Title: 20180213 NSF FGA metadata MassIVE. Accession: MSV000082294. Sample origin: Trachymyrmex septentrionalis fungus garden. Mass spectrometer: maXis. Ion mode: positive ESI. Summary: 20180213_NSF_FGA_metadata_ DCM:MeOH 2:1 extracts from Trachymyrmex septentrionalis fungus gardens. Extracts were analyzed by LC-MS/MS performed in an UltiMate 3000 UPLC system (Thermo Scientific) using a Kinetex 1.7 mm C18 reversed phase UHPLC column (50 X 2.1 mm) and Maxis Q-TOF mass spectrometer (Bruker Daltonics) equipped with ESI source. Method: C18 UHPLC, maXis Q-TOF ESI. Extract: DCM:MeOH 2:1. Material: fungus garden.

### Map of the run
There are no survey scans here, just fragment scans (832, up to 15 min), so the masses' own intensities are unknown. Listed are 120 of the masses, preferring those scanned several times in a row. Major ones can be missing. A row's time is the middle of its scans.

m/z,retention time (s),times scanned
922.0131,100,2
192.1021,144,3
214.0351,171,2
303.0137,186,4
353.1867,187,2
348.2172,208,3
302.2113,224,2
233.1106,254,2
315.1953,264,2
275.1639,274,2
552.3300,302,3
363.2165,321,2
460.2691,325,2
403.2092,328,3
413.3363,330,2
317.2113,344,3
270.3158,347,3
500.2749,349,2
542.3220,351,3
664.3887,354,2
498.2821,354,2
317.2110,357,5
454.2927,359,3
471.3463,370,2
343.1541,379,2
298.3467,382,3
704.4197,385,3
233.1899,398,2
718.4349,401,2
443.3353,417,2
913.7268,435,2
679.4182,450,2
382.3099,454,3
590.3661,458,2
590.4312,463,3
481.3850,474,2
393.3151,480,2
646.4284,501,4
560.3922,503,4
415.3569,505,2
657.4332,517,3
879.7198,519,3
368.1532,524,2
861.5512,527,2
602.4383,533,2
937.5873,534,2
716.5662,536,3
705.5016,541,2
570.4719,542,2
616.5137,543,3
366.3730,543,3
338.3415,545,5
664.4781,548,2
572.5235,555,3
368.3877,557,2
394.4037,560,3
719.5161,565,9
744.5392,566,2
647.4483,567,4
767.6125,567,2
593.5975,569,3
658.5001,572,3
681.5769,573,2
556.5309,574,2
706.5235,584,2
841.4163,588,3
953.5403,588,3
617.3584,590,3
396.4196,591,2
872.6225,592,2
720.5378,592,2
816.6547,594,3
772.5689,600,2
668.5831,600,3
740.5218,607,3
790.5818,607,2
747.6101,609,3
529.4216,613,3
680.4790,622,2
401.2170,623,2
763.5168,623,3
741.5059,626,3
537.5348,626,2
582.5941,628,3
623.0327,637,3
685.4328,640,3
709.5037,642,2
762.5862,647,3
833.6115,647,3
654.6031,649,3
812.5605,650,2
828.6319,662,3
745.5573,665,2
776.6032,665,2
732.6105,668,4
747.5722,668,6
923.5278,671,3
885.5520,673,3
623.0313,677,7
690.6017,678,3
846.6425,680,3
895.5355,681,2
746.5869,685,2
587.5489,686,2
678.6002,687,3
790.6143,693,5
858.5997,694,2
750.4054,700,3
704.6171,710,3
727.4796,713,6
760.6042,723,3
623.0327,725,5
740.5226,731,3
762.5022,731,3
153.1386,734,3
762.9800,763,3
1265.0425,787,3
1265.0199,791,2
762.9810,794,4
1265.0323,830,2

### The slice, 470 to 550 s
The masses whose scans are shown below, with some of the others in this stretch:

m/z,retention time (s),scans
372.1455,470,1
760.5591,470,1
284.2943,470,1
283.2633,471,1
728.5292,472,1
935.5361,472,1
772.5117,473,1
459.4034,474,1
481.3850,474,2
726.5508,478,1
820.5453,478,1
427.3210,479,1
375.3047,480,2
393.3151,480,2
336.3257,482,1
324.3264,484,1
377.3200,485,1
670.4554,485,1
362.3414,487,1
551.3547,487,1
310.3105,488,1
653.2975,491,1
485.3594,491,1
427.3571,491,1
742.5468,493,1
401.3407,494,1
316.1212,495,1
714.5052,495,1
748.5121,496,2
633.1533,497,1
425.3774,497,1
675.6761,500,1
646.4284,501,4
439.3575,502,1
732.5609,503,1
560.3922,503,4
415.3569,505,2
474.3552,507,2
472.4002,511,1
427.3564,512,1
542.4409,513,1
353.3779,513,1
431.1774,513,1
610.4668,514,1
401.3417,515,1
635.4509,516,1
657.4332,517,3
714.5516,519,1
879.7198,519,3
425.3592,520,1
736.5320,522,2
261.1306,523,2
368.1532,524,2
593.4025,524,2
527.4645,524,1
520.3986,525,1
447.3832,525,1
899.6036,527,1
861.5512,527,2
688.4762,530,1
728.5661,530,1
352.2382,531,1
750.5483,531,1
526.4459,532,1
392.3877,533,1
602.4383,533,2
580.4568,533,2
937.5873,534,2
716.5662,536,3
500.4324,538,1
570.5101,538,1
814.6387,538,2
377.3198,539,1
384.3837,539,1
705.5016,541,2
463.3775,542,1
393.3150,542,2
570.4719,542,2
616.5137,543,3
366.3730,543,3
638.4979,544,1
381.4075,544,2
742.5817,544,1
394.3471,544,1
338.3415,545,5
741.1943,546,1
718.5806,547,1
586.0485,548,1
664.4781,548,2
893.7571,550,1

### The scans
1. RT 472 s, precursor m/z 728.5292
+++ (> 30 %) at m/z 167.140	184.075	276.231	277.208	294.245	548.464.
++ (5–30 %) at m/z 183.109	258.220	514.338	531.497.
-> Neutral losses: C6H12O6 to 548.464. No formula scored well. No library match.

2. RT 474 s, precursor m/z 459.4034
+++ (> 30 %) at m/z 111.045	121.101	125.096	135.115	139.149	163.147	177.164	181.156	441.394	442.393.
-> Neutral losses: H2O to 441.394. By mass alone: 139.149 C10H19+, 121.101 C9H13+, 111.045 C6H7O2+. No formula scored well. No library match.

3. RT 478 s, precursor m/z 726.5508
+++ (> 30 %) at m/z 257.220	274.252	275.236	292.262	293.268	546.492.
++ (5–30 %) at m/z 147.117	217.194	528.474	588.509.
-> C41H76NO9+; most likely C41H75NO9 as [M+H]+. No structure assigned.

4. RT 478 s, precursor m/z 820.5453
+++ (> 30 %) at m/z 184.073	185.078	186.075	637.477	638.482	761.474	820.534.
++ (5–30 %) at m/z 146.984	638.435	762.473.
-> Best ion formula, uncertain: C44H80NNaO9P+. Likely class: Glycerophospholipids.
Peak formulas, by exact mass: 146.984 C4H4O4P+; 761.474 C41H71NaO9P+ loss of C3H9N

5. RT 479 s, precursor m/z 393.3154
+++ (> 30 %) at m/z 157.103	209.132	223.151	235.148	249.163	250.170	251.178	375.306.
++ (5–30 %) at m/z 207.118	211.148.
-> Best ion formula, uncertain: C28H41O+.
Peak formulas, by exact mass: 207.118 C16H15+; 209.132 C16H17+; 211.148 C16H19+; 235.148 C18H19+; 249.163 C19H21+; 251.178 C19H23+; 375.306 C28H39+ loss of H2O

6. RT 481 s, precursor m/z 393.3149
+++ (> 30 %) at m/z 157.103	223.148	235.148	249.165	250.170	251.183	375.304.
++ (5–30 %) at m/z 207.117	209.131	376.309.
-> Best ion formula, uncertain: C28H41O+.
Peak formulas, by exact mass: 207.117 C16H15+; 209.131 C16H17+; 223.148 C17H19+; 235.148 C18H19+; 249.165 C19H21+; 375.304 C28H39+ loss of H2O

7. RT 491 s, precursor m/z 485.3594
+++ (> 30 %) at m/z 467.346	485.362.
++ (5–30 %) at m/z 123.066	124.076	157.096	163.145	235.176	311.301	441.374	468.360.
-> Neutral losses: H2O to 467.346. No formula scored well. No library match.

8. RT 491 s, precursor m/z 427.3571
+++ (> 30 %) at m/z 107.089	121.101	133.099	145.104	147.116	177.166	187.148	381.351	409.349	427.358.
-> Composition C29H47O2+; not identified further. Some main peaks are unassigned, so the spectrum may be mixed.

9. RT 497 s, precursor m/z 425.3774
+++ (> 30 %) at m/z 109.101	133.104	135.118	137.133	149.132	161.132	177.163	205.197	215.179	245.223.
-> Composition C30H49O+; not identified further.

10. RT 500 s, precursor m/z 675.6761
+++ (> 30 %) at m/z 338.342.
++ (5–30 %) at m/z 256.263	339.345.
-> Composition C44H87N2O2+; not identified further.
Peak formulas, by exact mass: 256.263 C16H34NO+; 338.342 C22H44NO+

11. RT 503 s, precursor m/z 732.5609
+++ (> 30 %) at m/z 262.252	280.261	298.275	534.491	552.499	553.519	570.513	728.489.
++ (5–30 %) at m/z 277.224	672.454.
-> Probably HexCer 34:1;O4, C40H77NO10, as [M+H]+.
Peak formulas, by exact mass: 262.252 C18H32N+; 280.261 C18H34NO+; 298.275 C18H36NO2+; 534.491 C34H64NO3+; 552.499 C34H66NO4+; 553.519 C35H69O4+; 570.513 C34H68NO5+

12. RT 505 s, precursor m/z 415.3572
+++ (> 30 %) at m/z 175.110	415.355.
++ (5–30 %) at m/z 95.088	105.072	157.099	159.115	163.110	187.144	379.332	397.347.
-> Composition C28H47O2+; not identified further. Likely class: Steroids and steroid derivatives.
Ranked candidates for C28H46O2 [M+H]+: CC(CCCC(C)(C)C)C1CCC2C3C(=O)C=C4CC(O)CCC4(C)C3CCC12C (0.18); CC(C)CCCC(C)C1C(C=O)CC2C3CC=C4CC(O)CCC4(C)C3CCC21C (0.04); other (0.78)
Peak formulas, by exact mass: 159.115 C12H15+; 163.110 C11H15O+; 175.110 C12H15O+; 379.332 C28H43+ loss of 2 H2O; 397.347 C28H45O+ loss of H2O; 415.355 C28H47O2+ (precursor)

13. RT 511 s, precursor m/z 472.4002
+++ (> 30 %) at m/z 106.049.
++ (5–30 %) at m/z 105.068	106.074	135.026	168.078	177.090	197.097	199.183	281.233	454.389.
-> Best ion formula, uncertain: C27H54NO5+.
Peak formulas, by exact mass: 106.049 C3H8NO3+; 177.090 C11H13O2+; 454.389 C27H52NO4+ loss of H2O

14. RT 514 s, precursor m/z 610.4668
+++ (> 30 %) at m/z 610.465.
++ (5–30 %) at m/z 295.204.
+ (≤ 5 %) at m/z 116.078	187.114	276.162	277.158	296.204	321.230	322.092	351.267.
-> Best ion formula, uncertain: C33H65NNaO7+. This ion alone may not settle the call.
Peak formulas, by exact mass: 296.204 C13H30NO6+; 610.465 C33H65NNaO7+ (precursor)

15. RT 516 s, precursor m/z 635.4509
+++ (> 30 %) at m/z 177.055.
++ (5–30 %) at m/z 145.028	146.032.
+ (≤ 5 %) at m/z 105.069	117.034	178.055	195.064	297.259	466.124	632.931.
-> Tentatively COc1cc(C=CC(=O)OCCCCCCCCCCCCCCCCCCCCCCCC(=O)OCC(O)CO)ccc1O or a related isomer (C37H62O8, [M+H]+).
Ranked candidates for C37H62O8 [M+H]+: COc1cc(C=CC(=O)OCCCCCCCCCCCCCCCCCCCCCCCC(=O)OCC(O)CO)ccc1O (0.23); COc1cc(C=CC(=O)OCC(O)COC(=O)CCCCCCCCCCCCCCCCCCCCCCCO)ccc1O (in silico) (0.03); other (0.74)
Peak formulas, by exact mass: 145.028 C9H5O2+; 177.055 C10H9O3+

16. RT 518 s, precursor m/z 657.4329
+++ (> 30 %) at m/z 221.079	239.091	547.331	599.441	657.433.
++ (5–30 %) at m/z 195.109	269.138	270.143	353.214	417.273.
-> Appears at about the same time as scan 15, and the two masses fit one molecule, C37H62O8, as [M+H]+ there and [M+Na]+ here. So this ion is probably C37H62NaO8+.

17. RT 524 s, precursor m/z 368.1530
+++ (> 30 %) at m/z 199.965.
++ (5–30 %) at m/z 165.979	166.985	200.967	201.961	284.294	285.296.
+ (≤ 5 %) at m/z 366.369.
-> Best ion formula, uncertain: C19H30NS3+. Some main peaks are unassigned, so the spectrum may be mixed.

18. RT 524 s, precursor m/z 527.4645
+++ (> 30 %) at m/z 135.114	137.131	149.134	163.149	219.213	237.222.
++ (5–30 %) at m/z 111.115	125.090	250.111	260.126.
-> Best ion formula, uncertain: C32H63O5+. Some main peaks are unassigned, so the spectrum may be mixed.

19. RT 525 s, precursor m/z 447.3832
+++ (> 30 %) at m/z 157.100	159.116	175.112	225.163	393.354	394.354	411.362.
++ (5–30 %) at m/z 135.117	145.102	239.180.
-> C29H51O3+; most likely C29H50O3 as [M+H]+. No structure assigned. Likely class: Steroids and steroid derivatives.
Peak formulas, by exact mass: 135.117 C10H15+; 145.102 C11H13+; 157.100 C12H13+; 159.116 C12H15+; 175.112 C12H15O+; 225.163 C17H21+; 239.180 C18H23+; 411.362 C29H47O+ loss of 2 H2O

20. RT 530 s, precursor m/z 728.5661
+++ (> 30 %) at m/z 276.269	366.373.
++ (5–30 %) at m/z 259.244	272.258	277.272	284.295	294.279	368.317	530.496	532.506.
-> C41H78NO9+; most likely C41H77NO9 as [M+H]+. No structure assigned. Likely class: Sphingolipids.
Peak formulas, by exact mass: 272.258 C16H34NO2+; 276.269 C19H34N+; 284.295 C18H38NO+; 294.279 C19H36NO+; 366.373 C24H48NO+; 368.317 C22H42NO3+; 530.496 C35H64NO2+; 532.506 C35H66NO2+

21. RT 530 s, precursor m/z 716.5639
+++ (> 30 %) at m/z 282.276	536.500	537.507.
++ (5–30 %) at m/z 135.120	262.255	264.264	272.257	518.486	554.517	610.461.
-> C40H78NO9+; most likely C40H77NO9 as [M+H]+. No structure assigned. Likely class: Sphingolipids.
Peak formulas, by exact mass: 272.257 C16H34NO2+; 282.276 C18H36NO+; 536.500 C34H66NO3+; 554.517 C34H68NO4+

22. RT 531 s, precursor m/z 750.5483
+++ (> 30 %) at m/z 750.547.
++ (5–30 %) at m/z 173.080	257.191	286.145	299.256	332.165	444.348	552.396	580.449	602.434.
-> Elutes with scan 20, and together they fit one molecule, C41H77NO9, as [M+H]+ there and [M+Na]+ here. Probably HexCer 35:2;O3, C41H77NO9, as [M+Na]+. This ion alone may not settle the call.
Peak formulas, by exact mass: 173.080 C8H13O4+; 257.191 C18H25O+; 286.145 C17H20NO3+; 299.256 C18H35O3+; 444.348 C26H47NNaO3+; 750.547 C41H77NNaO9+ (precursor)

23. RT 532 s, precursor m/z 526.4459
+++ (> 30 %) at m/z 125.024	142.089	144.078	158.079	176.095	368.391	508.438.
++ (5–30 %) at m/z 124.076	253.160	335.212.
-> Neutral losses: H2O to 508.438. By mass alone: 125.024 C6H5O3+, 124.076 C7H10NO+. No formula scored well. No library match.

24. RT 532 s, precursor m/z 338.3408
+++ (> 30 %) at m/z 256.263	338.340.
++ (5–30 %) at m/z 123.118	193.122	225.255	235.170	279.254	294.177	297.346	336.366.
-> Best ion formula, uncertain: C22H44NO+.
Ranked candidates for C22H43NO [M+H]+: N-cyclohexylhexadecanamide, CCCCCCCCCCCCCCCC(=O)NC1CCCCC1 (0.17); other (0.83)
Peak formulas, by exact mass: 123.118 C9H15+; 225.255 C16H33+; 256.263 C16H34NO+ loss of C6H10; 338.340 C22H44NO+ (precursor)

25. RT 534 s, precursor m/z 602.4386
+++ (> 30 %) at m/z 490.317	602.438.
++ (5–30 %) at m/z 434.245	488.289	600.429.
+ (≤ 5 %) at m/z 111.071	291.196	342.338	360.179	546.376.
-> Best ion formula, uncertain: C34H61NNaO6+. A better scan would help confirm this.

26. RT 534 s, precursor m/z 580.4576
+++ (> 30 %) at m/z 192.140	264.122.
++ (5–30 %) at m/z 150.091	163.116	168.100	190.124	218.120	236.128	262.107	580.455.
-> Best ion formula, uncertain: C34H62NO6+. This ion alone may not settle the call.
Peak formulas, by exact mass: 150.091 C9H12NO+; 190.124 C12H16NO+; 236.128 C13H18NO3+; 262.107 C14H16NO4+; 264.122 C14H18NO4+; 580.455 C34H62NO6+ (precursor)

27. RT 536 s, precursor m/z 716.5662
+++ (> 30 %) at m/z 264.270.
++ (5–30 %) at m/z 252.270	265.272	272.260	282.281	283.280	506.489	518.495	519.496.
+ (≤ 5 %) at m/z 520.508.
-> A weak lead: HexCer 34:1;O3, C40H77NO9, [M+H]+.
Peak formulas, by exact mass: 252.270 C17H34N+; 264.270 C18H34N+; 272.260 C16H34NO2+; 282.281 C18H36NO+; 506.489 C33H64NO2+; 518.495 C34H64NO2+; 520.508 C34H66NO2+

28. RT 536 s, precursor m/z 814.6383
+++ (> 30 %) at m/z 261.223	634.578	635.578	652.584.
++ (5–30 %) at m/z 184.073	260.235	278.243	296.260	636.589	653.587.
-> C46H88NO10+; most likely C46H87NO10 as [M+H]+. No structure assigned. Likely class: Sphingolipids.
Peak formulas, by exact mass: 260.235 C18H30N+; 261.223 C18H29O+; 634.578 C40H76NO4+; 636.589 C40H78NO4+; 652.584 C40H78NO5+

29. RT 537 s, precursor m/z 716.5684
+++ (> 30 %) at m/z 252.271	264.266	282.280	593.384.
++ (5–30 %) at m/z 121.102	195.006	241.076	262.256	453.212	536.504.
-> Best ion formula, uncertain: C40H78NO9+.

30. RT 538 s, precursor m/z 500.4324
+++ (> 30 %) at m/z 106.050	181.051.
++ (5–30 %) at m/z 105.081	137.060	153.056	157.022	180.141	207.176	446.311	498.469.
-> Best ion formula, uncertain: C29H58NO5+.

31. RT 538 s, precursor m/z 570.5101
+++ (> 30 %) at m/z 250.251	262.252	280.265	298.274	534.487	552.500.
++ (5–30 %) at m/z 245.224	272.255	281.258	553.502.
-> C34H68NO5+; most likely C34H67NO5 as [M+H]+. No structure assigned.
Peak formulas, by exact mass: 245.224 C18H29+; 250.251 C17H32N+; 262.252 C18H32N+; 280.265 C18H34NO+; 298.274 C18H36NO2+; 534.487 C34H64NO3+ loss of 2 H2O; 552.500 C34H66NO4+ loss of H2O

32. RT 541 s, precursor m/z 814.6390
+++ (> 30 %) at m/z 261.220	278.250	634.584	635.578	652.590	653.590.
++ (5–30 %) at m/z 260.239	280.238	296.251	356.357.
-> C46H88NO10+; most likely C46H87NO10 as [M+H]+. No structure assigned. Likely class: Sphingolipids.
Peak formulas, by exact mass: 261.220 C18H29O+; 635.578 C44H75O2+; 652.590 C40H78NO5+; 653.590 C44H77O3+

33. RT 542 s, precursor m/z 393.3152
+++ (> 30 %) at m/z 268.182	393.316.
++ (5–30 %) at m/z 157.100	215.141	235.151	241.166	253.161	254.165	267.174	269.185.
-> Best ion formula, uncertain: C28H41O+. A better scan would help confirm this.
Ranked candidates for C28H44O3 [M+H-2H2O]+: Ergosterol peroxide, CC(C)C(C)C=CC(C)C1CCC2C1(C)CCC1C23C=CC2(CC(O)CCC12C)OO3 (0.24); ergosta-7,9(11),22-trien-3beta,5beta,6beta-triol, CC(C)C(C)C=CC(C)C1CCC2C3=CC(O)C4(O)CC(O)CCC4(C)C3=CCC21C (0.05); other (0.71)
Peak formulas, by exact mass: 157.100 C12H13+; 215.141 C15H19O+; 267.174 C19H23O+; 393.316 C28H41O+ (precursor)

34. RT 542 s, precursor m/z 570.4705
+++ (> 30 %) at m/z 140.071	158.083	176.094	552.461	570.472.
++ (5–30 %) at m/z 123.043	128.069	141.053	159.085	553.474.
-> Neutral losses: H2O to 552.461. No formula scored well. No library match.

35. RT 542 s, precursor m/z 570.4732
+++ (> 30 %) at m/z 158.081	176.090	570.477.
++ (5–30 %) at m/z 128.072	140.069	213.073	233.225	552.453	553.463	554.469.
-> Best ion formula, uncertain: C33H64NO6+.
Peak formulas, by exact mass: 128.072 C6H10NO2+; 140.069 C7H10NO2+; 158.081 C7H12NO3+; 176.090 C7H14NO4+; 233.225 C17H29+; 570.477 C33H64NO6+ (precursor)

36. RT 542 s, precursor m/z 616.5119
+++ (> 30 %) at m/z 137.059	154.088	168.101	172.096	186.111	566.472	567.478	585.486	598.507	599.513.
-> Best ion formula, uncertain: C35H70NO7+.
Peak formulas, by exact mass: 137.059 C8H9O2+; 168.101 C9H14NO2+; 172.096 C8H14NO3+; 186.111 C9H16NO3+; 566.472 C34H64NO5+; 598.507 C35H68NO6+ loss of H2O

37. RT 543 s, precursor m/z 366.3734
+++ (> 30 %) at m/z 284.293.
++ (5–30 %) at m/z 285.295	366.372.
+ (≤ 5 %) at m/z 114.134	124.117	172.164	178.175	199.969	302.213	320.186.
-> A weak lead: FA 24:1 amide, C24H47NO, [M+H]+. A better scan would help confirm this.
Peak formulas, by exact mass: 284.293 C18H38NO+ loss of C6H10; 366.372 C24H48NO+ (precursor)

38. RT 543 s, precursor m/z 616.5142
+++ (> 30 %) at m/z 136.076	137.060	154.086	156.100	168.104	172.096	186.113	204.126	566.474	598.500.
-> Best ion formula, uncertain: C35H70NO7+.
Peak formulas, by exact mass: 136.076 C8H10NO+; 137.060 C8H9O2+; 154.086 C8H12NO2+; 172.096 C8H14NO3+; 186.113 C9H16NO3+; 566.474 C34H64NO5+; 598.500 C35H68NO6+ loss of H2O

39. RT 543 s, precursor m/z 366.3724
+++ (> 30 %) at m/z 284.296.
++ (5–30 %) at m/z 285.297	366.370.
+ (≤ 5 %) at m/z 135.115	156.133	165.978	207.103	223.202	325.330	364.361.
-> Best ion formula, uncertain: C24H48NO+. A better scan would help confirm this.
Ranked candidates for C24H47NO [M+H]+: N-cyclohexyloctadecanamide, CCCCCCCCCCCCCCCCCC(=O)NC1CCCCC1 (0.14); N-(3-ethylcyclobutyl)octadecanamide, CCCCCCCCCCCCCCCCCC(=O)NC1CC(CC)C1 (0.03); other (0.83)
Peak formulas, by exact mass: 284.296 C18H38NO+ loss of C6H10; 366.370 C24H48NO+ (precursor)

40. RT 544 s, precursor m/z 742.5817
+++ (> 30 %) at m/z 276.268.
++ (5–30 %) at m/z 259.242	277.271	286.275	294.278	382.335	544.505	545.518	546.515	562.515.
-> Lipid HexCer 36:2;O3 (C42H79NO9, [M+H]+); chains and positions are not fixed.
Peak formulas, by exact mass: 259.242 C19H31+; 276.268 C19H34N+; 286.275 C17H36NO2+; 294.278 C19H36NO+; 544.505 C36H66NO2+; 562.515 C36H68NO3+

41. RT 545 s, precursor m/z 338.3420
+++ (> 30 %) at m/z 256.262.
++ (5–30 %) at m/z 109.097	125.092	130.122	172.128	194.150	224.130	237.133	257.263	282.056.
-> C22H44NO+; most likely C22H43NO as [M+H]+. No structure assigned. A better scan would help confirm this.
Ranked candidates for C22H43NO [M+H]+: N-cyclohexylhexadecanamide, CCCCCCCCCCCCCCCC(=O)NC1CCCCC1 (0.27); other (0.73)
Peak formulas, by exact mass: 130.122 C7H16NO+; 256.262 C16H34NO+ loss of C6H10

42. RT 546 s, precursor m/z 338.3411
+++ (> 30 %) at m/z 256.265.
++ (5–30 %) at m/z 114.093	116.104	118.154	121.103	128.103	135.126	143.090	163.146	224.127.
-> Best ion formula, uncertain: C22H44NO+. Some main peaks are unassigned, so the spectrum may be mixed.

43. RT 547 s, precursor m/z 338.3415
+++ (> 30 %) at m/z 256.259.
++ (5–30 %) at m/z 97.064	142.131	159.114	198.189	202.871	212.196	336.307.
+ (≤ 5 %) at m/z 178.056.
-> Composition C22H44NO+; not identified further. A better scan would help confirm this. Some main peaks are unassigned, so the spectrum may be mixed.

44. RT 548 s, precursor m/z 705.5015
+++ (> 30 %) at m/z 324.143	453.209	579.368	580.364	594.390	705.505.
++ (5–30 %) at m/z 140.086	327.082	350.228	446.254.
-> No formula scored well. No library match.

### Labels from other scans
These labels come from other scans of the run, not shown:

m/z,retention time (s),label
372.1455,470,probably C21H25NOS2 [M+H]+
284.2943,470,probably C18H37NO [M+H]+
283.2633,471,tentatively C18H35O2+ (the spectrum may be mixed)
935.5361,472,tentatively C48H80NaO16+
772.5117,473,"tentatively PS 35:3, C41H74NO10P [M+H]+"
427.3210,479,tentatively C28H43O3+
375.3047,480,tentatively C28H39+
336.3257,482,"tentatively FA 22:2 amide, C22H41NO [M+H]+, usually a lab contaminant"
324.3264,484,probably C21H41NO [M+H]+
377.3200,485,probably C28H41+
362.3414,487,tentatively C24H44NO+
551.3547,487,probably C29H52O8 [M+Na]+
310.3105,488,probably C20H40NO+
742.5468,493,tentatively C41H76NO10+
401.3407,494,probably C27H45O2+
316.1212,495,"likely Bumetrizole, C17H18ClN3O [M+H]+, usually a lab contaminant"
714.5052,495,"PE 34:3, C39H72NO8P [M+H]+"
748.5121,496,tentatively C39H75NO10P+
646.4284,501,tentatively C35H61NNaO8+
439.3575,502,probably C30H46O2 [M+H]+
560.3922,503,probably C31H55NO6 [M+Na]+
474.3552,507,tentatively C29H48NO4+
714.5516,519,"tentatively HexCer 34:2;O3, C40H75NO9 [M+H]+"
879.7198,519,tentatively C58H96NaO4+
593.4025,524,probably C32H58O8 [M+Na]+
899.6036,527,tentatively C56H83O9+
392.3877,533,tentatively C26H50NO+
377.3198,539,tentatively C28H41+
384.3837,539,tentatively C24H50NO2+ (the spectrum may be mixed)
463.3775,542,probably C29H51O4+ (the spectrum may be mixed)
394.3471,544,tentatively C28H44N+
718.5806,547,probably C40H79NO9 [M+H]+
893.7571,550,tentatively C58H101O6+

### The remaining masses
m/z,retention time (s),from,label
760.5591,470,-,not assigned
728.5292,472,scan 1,not assigned
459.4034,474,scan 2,not assigned
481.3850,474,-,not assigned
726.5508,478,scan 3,probably C41H75NO9 [M+H]+
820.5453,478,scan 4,tentatively C44H80NNaO9P+
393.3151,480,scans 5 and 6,tentatively C28H41O+
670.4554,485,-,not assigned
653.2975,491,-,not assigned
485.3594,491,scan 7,not assigned
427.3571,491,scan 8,probably C29H47O2+ (the spectrum may be mixed)
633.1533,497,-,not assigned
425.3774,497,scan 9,probably C30H49O+
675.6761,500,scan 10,C44H87N2O2+
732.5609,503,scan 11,"likely HexCer 34:1;O4, C40H77NO10 [M+H]+"
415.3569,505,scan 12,C28H47O2+
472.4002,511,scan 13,tentatively C27H54NO5+
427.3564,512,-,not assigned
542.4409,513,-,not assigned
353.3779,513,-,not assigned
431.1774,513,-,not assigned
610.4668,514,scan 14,tentatively C33H65NNaO7+
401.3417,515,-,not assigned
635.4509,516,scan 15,"tentatively COc1cc(C=CC(=O)OCCCCCCCCCCCCCCCCCCCCCCCC(=O)OCC(O)CO)ccc1O or an isomer, C37H62O8 [M+H]+"
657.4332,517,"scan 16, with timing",probably [M+Na]+ of the molecule that gives 635.4509 (C37H62O8)
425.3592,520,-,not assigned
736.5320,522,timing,probably [M+Na]+ of the molecule that gives 714.5516 (tentatively HexCer 34:2;O3)
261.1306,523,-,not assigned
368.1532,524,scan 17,tentatively C19H30NS3+ (the spectrum may be mixed)
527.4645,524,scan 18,tentatively C32H63O5+ (the spectrum may be mixed)
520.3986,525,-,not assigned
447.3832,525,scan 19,probably C29H50O3 [M+H]+
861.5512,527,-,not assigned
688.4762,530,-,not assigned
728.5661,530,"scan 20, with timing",probably [M+H]+ of the molecule that gives 750.5483 (likely HexCer 35:2;O3)
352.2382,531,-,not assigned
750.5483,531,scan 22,"likely HexCer 35:2;O3, C41H77NO9 [M+Na]+"
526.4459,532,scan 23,not assigned
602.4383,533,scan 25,tentatively C34H61NNaO6+
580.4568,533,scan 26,tentatively C34H62NO6+
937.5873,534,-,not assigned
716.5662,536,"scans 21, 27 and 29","tentatively HexCer 34:1;O3, C40H77NO9 [M+H]+"
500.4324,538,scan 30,tentatively C29H58NO5+
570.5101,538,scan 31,probably C34H67NO5 [M+H]+
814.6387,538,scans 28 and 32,probably C46H87NO10 [M+H]+
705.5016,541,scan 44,not assigned
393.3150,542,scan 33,tentatively C28H41O+
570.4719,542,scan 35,tentatively C33H64NO6+
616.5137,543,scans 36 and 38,tentatively C35H70NO7+
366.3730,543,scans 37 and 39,"tentatively FA 24:1 amide, C24H47NO [M+H]+, usually a lab contaminant"
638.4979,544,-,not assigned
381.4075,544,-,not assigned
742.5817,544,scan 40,"HexCer 36:2;O3, C42H79NO9 [M+H]+"
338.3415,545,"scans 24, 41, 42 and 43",probably C22H43NO [M+H]+
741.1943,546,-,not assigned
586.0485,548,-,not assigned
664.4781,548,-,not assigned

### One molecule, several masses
- At 516 s, 2 masses probably come from one molecule, tentatively COc1cc(C=CC(=O)OCCCCCCCCCCCCCCCCCCCCCCCC(=O)OCC(O)CO)ccc1O or an isomer (C37H62O8): 635.4509 [M+H]+ and 657.4332 [M+Na]+.
- At 519 s, 2 masses probably come from one molecule, tentatively HexCer 34:2;O3 (C40H75NO9): 714.5516 [M+H]+ and 736.5320 [M+Na]+.
- At 531 s, 2 masses probably come from one molecule, likely HexCer 35:2;O3 (C41H77NO9): 750.5483 [M+Na]+ and 728.5661 [M+H]+.